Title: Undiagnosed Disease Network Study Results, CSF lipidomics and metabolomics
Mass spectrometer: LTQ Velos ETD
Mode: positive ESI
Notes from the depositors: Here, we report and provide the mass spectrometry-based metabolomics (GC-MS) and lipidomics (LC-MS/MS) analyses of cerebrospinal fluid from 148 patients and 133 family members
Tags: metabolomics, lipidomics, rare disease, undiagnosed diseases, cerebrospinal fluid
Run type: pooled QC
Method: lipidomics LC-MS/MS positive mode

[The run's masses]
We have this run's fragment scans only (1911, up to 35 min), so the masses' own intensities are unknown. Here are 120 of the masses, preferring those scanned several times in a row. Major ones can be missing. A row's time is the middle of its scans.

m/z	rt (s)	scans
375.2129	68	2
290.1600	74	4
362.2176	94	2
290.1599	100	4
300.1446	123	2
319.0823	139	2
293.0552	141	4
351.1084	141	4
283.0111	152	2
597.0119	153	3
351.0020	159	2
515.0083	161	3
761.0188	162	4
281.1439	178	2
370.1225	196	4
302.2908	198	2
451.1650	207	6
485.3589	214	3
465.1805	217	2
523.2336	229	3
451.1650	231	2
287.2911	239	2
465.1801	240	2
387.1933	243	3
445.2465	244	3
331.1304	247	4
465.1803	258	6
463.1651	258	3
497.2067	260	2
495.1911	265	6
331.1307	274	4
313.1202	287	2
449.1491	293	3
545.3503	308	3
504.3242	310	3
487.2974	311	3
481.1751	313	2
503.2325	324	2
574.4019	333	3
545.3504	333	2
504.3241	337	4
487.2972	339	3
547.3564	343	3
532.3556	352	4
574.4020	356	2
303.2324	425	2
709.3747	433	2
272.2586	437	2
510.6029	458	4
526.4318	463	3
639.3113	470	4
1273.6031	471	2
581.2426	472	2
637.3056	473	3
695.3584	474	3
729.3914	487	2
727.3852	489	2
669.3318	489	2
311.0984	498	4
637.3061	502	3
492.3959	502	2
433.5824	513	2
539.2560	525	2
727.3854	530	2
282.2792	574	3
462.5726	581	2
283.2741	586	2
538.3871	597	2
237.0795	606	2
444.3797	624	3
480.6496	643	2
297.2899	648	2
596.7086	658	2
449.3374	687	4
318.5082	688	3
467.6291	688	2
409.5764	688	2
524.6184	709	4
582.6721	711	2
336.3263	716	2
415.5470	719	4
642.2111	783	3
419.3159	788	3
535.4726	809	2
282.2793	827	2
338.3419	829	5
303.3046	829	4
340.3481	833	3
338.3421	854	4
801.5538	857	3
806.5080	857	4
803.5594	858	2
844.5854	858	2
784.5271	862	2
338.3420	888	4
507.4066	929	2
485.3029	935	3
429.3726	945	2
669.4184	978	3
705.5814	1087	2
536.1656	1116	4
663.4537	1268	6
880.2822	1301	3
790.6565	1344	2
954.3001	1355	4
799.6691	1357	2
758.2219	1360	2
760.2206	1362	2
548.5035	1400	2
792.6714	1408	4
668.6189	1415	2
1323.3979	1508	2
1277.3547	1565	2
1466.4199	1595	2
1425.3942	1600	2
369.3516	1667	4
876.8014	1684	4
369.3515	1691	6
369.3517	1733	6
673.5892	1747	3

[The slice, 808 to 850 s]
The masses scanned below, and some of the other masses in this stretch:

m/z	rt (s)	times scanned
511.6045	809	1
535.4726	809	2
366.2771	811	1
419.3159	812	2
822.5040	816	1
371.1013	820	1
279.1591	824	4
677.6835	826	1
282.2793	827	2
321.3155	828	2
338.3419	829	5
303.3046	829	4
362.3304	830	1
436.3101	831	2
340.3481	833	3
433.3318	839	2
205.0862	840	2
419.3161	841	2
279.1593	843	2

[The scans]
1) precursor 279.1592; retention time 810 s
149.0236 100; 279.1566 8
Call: Tentatively Dibutyl phthalate, CCCCOC(=O)c1ccccc1C(=O)OCCCC or a related isomer (C16H22O4, [M+H]+).
Peaks: m/z 149.0236 C8H5O3+ (loss of C8H18O); m/z 279.1566 precursor

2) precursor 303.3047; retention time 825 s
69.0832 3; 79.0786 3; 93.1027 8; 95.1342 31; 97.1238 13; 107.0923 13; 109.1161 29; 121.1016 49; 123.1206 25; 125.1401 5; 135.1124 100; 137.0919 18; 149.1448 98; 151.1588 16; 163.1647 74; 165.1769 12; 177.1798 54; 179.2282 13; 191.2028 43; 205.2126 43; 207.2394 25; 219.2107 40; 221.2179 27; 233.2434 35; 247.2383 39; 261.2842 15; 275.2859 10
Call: The ion is C22H39+. This scan alone may not settle the call. Much of the strong signal is not assigned to this ion.

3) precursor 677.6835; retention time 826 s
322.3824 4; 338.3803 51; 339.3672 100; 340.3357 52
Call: Best ion formula, uncertain: C44H87N2O2+. The selected precursor is its M+2 isotope peak.

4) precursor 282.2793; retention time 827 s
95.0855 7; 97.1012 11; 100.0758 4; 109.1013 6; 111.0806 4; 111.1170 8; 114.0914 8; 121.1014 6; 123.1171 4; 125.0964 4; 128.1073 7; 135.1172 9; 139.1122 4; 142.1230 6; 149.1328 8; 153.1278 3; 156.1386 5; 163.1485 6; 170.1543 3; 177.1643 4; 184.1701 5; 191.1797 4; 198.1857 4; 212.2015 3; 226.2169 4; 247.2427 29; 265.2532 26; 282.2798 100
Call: A weak lead: FA 18:1 amide, C18H35NO, [M+H]+.
Peaks: m/z 95.0855 C7H11+ (loss of C11H25NO); m/z 97.1012 C7H13+ (loss of C11H23NO); m/z 100.0758 C5H10NO+ (loss of C13H26); m/z 109.1013 C8H13+ (loss of C10H23NO); m/z 111.0806 C7H11O+ (loss of C11H25N); m/z 111.1170 C8H15+ (loss of C10H21NO); m/z 114.0914 C6H12NO+ (loss of C12H24); m/z 121.1014 C9H13+; m/z 123.1171 C9H15+ (loss of C9H21NO); m/z 125.0964 C8H13O+ (loss of C10H23N); m/z 128.1073 C7H14NO+ (loss of C11H22); m/z 135.1172 C10H15+; m/z 139.1122 C9H15O+ (loss of C9H21N); m/z 142.1230 C8H16NO+ (loss of C10H20); m/z 149.1328 C11H17+; m/z 153.1278 C10H17O+ (loss of C8H19N); m/z 156.1386 C9H18NO+ (loss of C9H18); m/z 170.1543 C10H20NO+ (loss of C8H16); m/z 184.1701 C11H22NO+ (loss of C7H14); m/z 198.1857 C12H24NO+ (loss of C6H12); m/z 212.2015 C13H26NO+ (loss of C5H10); m/z 226.2169 C14H28NO+ (loss of C4H8); m/z 247.2427 C18H31+ (loss of H2O + NH3); m/z 265.2532 C18H33O+ (loss of NH3); m/z 282.2798 precursor

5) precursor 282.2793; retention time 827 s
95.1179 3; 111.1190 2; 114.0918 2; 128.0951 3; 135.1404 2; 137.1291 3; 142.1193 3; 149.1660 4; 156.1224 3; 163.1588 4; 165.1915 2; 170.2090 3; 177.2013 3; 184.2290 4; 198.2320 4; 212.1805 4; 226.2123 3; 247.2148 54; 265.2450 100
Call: Best ion formula, uncertain: C18H36NO+. Much of the strong signal is not assigned to this ion.

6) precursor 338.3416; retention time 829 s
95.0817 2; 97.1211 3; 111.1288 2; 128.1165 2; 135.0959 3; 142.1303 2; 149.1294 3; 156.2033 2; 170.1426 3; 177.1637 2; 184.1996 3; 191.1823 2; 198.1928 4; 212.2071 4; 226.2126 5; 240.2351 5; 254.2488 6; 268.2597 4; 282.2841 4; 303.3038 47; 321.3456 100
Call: Best ion formula, uncertain: C22H44NO+. Much of the strong signal is not assigned to this ion.

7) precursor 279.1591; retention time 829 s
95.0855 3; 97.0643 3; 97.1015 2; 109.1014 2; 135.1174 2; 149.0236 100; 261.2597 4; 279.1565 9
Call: Tentatively Dibutyl phthalate, CCCCOC(=O)c1ccccc1C(=O)OCCCC or a related isomer (C16H22O4, [M+H]+).
Peaks: m/z 149.0236 C8H5O3+ (loss of C8H18O); m/z 279.1565 precursor

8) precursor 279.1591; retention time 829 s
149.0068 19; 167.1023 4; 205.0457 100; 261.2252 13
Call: The ion is C16H23O4+. This scan alone may not settle the call. Much of the strong signal is not assigned to this ion.

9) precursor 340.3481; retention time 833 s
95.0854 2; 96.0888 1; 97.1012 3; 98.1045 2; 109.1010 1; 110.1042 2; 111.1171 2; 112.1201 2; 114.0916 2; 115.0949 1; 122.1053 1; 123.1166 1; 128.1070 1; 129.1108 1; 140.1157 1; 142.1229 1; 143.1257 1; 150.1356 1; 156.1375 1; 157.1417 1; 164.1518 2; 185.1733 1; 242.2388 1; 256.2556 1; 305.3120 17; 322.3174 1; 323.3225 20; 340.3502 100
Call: Mass differences fit NH3 to 323.3225, H2O + NH3 to 305.3120. Fragments with one fitting formula: 128.1070 C7H14NO+, 123.1166 C9H15+, 114.0916 C6H12NO+, 111.1171 C8H15+, 109.1010 C8H13+, 97.1012 C7H13+, 95.0854 C7H11+. No formula scored well. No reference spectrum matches.

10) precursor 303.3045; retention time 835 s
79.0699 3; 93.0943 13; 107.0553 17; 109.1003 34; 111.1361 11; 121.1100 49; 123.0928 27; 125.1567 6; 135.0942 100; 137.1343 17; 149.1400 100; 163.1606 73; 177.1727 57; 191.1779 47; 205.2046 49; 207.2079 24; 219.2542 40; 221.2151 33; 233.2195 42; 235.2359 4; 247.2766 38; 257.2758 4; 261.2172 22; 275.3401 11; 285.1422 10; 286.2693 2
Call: The ion is C22H39+. This scan alone may not settle the call. Much of the strong signal is not assigned to this ion.

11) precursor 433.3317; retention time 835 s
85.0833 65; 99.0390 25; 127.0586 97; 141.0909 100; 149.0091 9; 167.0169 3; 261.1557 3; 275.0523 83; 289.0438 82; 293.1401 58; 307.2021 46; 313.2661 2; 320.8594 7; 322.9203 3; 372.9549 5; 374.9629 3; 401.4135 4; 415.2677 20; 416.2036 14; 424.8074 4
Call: Best ion formula, uncertain: C27H45O4+. Much of the strong signal is not assigned to this ion.

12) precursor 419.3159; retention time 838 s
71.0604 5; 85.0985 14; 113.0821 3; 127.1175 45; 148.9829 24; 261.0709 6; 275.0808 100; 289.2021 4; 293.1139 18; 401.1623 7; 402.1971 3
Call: Best ion formula, uncertain: C26H43O4+. This scan alone may not settle the call. Much of the strong signal is not assigned to this ion.

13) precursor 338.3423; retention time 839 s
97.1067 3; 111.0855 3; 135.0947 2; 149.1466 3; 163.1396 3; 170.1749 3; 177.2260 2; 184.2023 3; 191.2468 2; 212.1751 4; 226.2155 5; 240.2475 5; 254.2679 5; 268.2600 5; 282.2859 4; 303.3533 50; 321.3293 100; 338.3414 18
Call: Best ion formula, uncertain: C22H44NO+. This scan alone may not settle the call. Much of the strong signal is not assigned to this ion.

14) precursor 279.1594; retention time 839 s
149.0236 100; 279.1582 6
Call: C16H23O4+; most likely C16H22O4 as [M+H]+. No structure assigned. Class: Benzene and substituted derivatives.
Peaks: m/z 149.0236 C8H5O3+ (loss of C8H18O); m/z 279.1582 precursor
Possible structures for C16H22O4 [M+H]+ (probability): 30% Dibutyl phthalate, CCCCOC(=O)c1ccccc1C(=O)OCCCC; 7% Diisobutyl phthalate, CC(C)COC(=O)c1ccccc1C(=O)OCC(C)C; 6% Octyl hydrogen phthalate, CCCCCCCCOC(=O)c1ccccc1C(=O)O; 57% something else

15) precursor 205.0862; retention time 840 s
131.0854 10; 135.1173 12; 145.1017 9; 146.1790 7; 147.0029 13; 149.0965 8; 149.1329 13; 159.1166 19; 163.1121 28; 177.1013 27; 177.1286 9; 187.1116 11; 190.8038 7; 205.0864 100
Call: The ion is C12H13O3+. This scan alone may not settle the call.

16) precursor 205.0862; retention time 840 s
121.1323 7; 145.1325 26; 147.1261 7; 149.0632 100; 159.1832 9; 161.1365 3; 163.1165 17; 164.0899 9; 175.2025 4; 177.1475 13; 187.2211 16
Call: The ion is C12H13O3+. This scan alone may not settle the call. Much of the strong signal is not assigned to this ion.

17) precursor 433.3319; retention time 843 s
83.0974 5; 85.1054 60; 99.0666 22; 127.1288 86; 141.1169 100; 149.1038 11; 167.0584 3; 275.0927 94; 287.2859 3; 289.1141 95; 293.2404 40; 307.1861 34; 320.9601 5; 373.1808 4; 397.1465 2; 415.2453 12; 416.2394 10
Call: Best ion formula, uncertain: C27H45O4+. This scan alone may not settle the call. Much of the strong signal is not assigned to this ion.

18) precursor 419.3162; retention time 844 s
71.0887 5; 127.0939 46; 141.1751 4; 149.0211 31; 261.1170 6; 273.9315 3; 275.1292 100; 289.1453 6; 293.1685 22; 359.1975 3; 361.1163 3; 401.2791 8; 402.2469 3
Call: Best ion formula, uncertain: C26H43O4+. This scan alone may not settle the call. Much of the strong signal is not assigned to this ion.

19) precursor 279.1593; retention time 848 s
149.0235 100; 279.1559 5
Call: C16H23O4+; most likely C16H22O4 as [M+H]+. No structure assigned. This scan alone may not settle the call.
Peaks: m/z 149.0235 C8H5O3+ (loss of C8H18O)
Possible structures for C16H22O4 [M+H]+ (probability): 34% Dibutyl phthalate, CCCCOC(=O)c1ccccc1C(=O)OCCCC; 5% Diisobutyl phthalate, CC(C)COC(=O)c1ccccc1C(=O)OCC(C)C; 5% Octyl hydrogen phthalate, CCCCCCCCOC(=O)c1ccccc1C(=O)O; 56% something else

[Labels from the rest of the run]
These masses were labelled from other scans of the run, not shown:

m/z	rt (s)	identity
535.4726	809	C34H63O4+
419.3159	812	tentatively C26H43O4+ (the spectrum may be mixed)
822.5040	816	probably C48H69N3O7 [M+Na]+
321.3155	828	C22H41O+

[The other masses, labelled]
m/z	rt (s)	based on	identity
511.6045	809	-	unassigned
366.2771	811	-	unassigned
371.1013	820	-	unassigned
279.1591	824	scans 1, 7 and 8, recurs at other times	tentatively Dibutyl phthalate or an isomer, C16H22O4 [M+H]+, usually a lab contaminant (perhaps background, or a peak's tail)
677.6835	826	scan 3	perhaps an isotope peak of C44H87N2O2+
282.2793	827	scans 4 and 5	tentatively FA 18:1 amide, C18H35NO [M+H]+, usually a lab contaminant
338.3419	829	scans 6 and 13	tentatively C22H44NO+ (the spectrum may be mixed)
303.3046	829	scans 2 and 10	probably C22H39+ (the spectrum may be mixed)
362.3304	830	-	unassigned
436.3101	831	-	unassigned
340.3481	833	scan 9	unassigned
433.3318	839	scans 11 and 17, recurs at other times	tentatively C27H45O4+ (the spectrum may be mixed) (perhaps background, or a peak's tail)
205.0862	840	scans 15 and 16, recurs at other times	probably C12H13O3+ (perhaps background, or a peak's tail)
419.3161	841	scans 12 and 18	tentatively C26H43O4+ (the spectrum may be mixed)
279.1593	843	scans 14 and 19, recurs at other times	probably C16H22O4 [M+H]+ (perhaps background, or a peak's tail)